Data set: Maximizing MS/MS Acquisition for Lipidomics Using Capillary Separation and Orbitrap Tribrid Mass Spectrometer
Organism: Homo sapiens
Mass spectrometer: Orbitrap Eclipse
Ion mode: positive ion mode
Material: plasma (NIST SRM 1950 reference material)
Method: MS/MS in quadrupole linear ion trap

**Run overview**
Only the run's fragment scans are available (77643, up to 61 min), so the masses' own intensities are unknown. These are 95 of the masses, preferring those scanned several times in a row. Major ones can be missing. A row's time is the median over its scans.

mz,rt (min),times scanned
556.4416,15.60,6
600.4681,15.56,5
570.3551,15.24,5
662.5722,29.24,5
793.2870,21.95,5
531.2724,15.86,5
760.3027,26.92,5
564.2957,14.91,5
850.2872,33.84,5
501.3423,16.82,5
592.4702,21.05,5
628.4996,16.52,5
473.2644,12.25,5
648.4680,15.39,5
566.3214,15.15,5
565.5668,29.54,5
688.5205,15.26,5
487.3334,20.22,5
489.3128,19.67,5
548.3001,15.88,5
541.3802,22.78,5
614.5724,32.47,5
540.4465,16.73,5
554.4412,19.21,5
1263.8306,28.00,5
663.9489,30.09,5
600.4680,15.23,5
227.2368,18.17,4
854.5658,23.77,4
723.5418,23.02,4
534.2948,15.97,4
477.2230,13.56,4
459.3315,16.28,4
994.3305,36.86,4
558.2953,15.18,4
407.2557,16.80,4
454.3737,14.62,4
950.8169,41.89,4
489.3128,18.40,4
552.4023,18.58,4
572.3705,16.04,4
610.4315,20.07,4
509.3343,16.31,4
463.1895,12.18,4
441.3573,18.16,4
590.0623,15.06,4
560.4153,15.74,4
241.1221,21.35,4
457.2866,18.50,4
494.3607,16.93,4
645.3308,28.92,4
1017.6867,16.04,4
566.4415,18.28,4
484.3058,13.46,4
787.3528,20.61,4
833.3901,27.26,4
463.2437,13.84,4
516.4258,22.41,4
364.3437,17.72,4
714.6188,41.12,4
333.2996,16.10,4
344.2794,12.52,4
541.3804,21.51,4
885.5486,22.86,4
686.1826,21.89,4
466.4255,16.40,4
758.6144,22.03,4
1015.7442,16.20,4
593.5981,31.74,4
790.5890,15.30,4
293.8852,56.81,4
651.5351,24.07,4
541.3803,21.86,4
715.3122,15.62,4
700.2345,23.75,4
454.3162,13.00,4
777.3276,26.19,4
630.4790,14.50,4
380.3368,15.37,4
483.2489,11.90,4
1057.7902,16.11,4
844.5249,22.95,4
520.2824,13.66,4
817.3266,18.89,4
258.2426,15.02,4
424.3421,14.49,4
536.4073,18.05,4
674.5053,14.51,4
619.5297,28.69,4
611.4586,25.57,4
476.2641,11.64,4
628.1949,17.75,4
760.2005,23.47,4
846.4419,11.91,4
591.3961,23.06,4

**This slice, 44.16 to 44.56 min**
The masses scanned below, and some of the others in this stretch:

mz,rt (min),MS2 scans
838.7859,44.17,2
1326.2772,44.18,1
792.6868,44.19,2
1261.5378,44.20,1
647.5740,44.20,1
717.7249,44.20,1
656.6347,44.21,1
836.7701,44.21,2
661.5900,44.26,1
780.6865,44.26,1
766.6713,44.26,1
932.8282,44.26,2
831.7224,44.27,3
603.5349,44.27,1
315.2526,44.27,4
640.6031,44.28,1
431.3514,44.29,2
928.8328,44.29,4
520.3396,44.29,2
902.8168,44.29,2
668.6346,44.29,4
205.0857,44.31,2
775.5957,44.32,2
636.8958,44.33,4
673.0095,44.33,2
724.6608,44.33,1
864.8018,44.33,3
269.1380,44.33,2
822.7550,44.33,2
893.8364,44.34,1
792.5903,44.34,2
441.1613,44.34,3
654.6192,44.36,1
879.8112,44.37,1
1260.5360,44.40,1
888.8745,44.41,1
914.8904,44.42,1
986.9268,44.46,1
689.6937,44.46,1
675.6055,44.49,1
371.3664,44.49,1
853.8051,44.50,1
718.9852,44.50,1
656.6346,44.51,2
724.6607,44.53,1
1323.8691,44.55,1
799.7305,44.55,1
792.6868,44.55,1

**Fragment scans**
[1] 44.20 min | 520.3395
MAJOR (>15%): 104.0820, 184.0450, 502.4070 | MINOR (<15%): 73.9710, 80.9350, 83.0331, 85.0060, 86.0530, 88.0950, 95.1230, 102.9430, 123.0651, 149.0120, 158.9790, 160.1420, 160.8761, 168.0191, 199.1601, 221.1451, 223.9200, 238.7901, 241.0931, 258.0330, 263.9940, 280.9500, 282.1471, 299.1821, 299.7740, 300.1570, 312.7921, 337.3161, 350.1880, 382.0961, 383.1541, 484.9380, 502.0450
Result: Best ion formula, uncertain: C26H51NO7P+. A better scan would help confirm this.

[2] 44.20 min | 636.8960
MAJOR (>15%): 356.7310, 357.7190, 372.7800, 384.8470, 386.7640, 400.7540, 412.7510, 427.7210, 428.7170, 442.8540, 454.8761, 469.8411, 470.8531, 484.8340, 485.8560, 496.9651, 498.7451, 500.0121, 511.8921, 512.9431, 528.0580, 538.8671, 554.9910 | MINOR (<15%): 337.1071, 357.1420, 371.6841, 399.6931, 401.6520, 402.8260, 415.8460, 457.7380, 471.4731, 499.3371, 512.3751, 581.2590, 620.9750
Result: Reads as inorganic or metal-containing ion.

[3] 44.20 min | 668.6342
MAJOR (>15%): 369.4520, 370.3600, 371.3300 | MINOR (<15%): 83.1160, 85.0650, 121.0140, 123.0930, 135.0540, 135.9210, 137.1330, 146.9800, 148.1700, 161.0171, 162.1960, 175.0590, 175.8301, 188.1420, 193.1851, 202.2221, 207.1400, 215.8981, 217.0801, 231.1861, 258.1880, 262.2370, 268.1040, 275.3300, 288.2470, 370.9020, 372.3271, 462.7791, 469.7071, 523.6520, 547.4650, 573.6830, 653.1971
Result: Best ion formula, uncertain: C45H82NO2+.

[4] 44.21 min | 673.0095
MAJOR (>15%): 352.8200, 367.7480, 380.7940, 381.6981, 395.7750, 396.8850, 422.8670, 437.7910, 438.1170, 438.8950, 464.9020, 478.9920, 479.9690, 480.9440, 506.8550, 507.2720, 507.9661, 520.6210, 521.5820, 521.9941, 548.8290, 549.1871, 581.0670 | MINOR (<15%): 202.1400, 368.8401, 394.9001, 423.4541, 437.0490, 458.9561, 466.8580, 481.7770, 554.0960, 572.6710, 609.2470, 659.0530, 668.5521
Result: Reads as inorganic or metal-containing ion.

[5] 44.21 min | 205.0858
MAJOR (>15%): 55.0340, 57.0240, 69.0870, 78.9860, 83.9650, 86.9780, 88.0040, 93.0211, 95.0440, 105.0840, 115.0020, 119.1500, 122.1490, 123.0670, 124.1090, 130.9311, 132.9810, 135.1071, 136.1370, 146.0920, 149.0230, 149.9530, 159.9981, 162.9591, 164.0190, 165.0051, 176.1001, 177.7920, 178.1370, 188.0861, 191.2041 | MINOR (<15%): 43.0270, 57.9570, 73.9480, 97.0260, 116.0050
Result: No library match. Formula: undetermined. Losses from the precursor: C4H8 to 149.0230.

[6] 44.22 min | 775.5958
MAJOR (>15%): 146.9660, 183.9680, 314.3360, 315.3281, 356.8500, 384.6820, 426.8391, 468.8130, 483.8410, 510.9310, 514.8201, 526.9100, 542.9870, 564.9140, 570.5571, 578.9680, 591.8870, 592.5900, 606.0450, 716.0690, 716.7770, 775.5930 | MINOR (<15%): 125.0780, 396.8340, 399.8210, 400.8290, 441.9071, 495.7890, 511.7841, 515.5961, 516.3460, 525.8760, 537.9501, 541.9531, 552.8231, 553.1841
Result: Best ion formula, uncertain: C42H84N2O8P+. Much of the strong signal is not assigned to this ion.

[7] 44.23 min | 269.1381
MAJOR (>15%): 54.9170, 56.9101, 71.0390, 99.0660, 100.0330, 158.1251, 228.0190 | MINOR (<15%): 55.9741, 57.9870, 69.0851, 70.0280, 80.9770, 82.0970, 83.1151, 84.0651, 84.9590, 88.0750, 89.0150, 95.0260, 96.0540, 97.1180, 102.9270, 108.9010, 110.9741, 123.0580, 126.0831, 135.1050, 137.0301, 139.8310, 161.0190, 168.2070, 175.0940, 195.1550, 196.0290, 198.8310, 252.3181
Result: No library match. Formula: undetermined.

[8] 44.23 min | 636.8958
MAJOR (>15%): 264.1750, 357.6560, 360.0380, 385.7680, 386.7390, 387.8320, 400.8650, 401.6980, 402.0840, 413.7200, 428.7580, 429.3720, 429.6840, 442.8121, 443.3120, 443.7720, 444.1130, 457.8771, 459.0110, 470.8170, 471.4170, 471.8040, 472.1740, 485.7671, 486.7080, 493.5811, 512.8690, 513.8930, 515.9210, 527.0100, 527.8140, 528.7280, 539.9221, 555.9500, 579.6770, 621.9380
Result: Reads as inorganic or metal-containing ion.

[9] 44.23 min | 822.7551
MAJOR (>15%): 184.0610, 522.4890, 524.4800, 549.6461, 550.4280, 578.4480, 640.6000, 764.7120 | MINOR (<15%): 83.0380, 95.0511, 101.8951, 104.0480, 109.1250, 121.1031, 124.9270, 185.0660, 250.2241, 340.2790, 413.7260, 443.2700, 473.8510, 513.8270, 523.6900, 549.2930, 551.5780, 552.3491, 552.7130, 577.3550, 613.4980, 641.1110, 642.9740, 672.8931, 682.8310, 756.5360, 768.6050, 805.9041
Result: Best ion formula, uncertain: C51H100NO6+.

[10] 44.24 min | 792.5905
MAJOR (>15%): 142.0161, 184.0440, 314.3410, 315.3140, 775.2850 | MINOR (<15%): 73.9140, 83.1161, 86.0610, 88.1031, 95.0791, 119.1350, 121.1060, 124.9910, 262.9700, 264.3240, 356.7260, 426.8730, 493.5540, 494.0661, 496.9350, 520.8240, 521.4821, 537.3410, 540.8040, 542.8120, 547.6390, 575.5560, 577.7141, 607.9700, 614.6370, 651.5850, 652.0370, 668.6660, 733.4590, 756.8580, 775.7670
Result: Best ion formula, uncertain: C46H83NO7P+.

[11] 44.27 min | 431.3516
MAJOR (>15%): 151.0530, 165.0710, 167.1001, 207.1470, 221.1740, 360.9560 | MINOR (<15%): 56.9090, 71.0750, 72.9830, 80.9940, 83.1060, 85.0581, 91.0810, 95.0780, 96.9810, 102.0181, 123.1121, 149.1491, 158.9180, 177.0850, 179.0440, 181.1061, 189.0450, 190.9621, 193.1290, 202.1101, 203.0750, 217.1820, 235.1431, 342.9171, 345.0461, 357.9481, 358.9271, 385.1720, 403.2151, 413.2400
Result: Composition C28H47O3+; not identified further. A better scan would help confirm this. Much of the strong signal is not assigned to this ion.

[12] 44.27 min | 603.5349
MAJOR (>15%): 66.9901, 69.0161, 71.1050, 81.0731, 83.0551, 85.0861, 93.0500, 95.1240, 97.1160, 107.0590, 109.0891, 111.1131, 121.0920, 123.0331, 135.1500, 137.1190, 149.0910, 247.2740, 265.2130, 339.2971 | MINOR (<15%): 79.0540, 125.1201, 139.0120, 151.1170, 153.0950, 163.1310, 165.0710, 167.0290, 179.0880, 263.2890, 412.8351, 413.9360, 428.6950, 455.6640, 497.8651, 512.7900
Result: Best ion formula, uncertain: C39H71O4+. Much of the strong signal is not assigned to this ion.

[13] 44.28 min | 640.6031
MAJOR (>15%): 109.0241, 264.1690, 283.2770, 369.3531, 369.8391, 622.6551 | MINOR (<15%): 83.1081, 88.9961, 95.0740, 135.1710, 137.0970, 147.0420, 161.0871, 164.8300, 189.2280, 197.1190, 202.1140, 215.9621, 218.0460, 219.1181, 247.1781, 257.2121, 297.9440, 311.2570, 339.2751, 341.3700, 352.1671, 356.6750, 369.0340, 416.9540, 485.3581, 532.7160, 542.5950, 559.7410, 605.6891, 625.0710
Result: CE 16:1, C43H74O2, [M+NH4]+; cholesteryl ester by its class-specific fragments.

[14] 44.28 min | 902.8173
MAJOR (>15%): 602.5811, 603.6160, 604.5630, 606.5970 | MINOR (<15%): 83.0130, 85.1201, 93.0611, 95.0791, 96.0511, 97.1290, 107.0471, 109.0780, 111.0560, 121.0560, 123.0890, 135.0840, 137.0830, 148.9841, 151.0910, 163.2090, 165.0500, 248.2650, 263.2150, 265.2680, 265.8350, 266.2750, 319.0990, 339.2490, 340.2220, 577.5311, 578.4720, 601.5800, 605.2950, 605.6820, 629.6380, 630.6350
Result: Composition C57H108NO6+; not identified further. Likely class: Glycerolipids.
Annotated peaks:
- m/z 604.5630 C39H74NO3+

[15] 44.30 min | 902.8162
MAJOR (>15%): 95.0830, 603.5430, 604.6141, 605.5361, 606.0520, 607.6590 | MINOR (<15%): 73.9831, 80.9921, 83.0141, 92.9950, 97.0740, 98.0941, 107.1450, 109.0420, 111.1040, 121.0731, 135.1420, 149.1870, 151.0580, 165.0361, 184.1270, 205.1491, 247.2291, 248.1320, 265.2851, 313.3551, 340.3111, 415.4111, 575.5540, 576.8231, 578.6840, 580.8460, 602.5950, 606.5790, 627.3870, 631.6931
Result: Best ion formula, uncertain: C57H108NO6+. Likely class: Glycerolipids.
Annotated peaks:
- m/z 605.5361 C38H71NO4+•
- m/z 606.5790 C39H76NO3+

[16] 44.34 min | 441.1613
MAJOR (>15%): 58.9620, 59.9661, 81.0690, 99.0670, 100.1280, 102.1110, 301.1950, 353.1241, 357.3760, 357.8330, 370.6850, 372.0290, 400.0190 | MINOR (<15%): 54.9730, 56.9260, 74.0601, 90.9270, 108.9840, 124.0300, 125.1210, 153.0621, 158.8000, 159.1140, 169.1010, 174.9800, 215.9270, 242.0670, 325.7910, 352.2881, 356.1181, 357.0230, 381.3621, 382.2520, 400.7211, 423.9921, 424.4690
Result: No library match. Formula: undetermined.

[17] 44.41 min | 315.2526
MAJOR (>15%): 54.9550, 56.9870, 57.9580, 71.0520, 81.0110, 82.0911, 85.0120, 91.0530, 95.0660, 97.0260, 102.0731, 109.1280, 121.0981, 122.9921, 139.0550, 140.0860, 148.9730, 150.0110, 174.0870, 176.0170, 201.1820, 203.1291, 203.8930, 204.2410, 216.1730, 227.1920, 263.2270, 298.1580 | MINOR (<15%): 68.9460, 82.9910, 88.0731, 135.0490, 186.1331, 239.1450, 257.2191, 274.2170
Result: Best ion formula, uncertain: C18H35O4+. The call may need more than this one scan. Much of the strong signal is not assigned to this ion.

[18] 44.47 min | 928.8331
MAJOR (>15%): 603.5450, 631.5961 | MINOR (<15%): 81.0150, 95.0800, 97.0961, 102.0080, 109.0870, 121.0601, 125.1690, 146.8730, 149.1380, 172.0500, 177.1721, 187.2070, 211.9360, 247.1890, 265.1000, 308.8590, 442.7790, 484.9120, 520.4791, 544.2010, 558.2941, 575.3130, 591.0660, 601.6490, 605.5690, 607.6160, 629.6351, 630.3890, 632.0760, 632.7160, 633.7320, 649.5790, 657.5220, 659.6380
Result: Best ion formula, uncertain: C59H110NO6+.

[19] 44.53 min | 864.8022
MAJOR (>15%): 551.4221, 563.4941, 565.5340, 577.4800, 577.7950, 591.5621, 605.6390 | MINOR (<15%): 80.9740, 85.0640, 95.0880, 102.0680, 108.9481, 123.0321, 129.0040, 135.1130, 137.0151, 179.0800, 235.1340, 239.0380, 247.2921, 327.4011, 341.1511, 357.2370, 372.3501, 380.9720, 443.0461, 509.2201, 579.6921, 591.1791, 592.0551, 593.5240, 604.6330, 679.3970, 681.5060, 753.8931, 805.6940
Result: Best ion formula, uncertain: C54H106NO6+. Much of the strong signal is not assigned to this ion.

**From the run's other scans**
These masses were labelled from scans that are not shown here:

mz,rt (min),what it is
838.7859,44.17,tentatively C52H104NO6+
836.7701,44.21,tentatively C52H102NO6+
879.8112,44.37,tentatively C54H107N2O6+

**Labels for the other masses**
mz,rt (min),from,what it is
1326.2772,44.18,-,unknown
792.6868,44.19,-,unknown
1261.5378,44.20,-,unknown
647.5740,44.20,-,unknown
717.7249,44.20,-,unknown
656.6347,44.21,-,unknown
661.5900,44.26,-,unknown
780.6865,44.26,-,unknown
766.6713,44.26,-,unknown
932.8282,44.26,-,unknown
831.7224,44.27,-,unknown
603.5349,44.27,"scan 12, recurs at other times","tentatively C39H71O4+ (the spectrum may be mixed) (perhaps background, or a peak's tail)"
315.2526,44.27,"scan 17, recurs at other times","tentatively C18H35O4+ (the spectrum may be mixed) (perhaps background, or a peak's tail)"
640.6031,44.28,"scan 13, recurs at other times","CE 16:1, C43H74O2 [M+NH4]+ (perhaps background, or a peak's tail)"
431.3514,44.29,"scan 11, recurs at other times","probably C28H47O3+ (the spectrum may be mixed) (perhaps background, or a peak's tail)"
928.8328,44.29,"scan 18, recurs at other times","tentatively C59H110NO6+ (perhaps background, or a peak's tail)"
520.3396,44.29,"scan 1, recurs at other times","tentatively C26H51NO7P+ (perhaps background, or a peak's tail)"
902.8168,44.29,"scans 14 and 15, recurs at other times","C57H108NO6+ (perhaps background, or a peak's tail)"
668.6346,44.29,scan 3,tentatively C45H82NO2+
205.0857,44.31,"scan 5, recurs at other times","unknown (perhaps background, or a peak's tail)"
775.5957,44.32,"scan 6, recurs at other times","tentatively C42H84N2O8P+ (the spectrum may be mixed) (perhaps background, or a peak's tail)"
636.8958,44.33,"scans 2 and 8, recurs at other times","probably an inorganic or metal-containing ion (perhaps background, or a peak's tail)"
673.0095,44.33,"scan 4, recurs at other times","probably an inorganic or metal-containing ion (perhaps background, or a peak's tail)"
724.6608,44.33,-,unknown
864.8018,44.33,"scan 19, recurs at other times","tentatively C54H106NO6+ (the spectrum may be mixed) (perhaps background, or a peak's tail)"
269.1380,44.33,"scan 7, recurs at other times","unknown (perhaps background, or a peak's tail)"
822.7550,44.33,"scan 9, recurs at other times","tentatively C51H100NO6+ (perhaps background, or a peak's tail)"
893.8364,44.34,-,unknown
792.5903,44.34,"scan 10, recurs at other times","tentatively C46H83NO7P+ (perhaps background, or a peak's tail)"
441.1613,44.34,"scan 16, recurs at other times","unknown (perhaps background, or a peak's tail)"
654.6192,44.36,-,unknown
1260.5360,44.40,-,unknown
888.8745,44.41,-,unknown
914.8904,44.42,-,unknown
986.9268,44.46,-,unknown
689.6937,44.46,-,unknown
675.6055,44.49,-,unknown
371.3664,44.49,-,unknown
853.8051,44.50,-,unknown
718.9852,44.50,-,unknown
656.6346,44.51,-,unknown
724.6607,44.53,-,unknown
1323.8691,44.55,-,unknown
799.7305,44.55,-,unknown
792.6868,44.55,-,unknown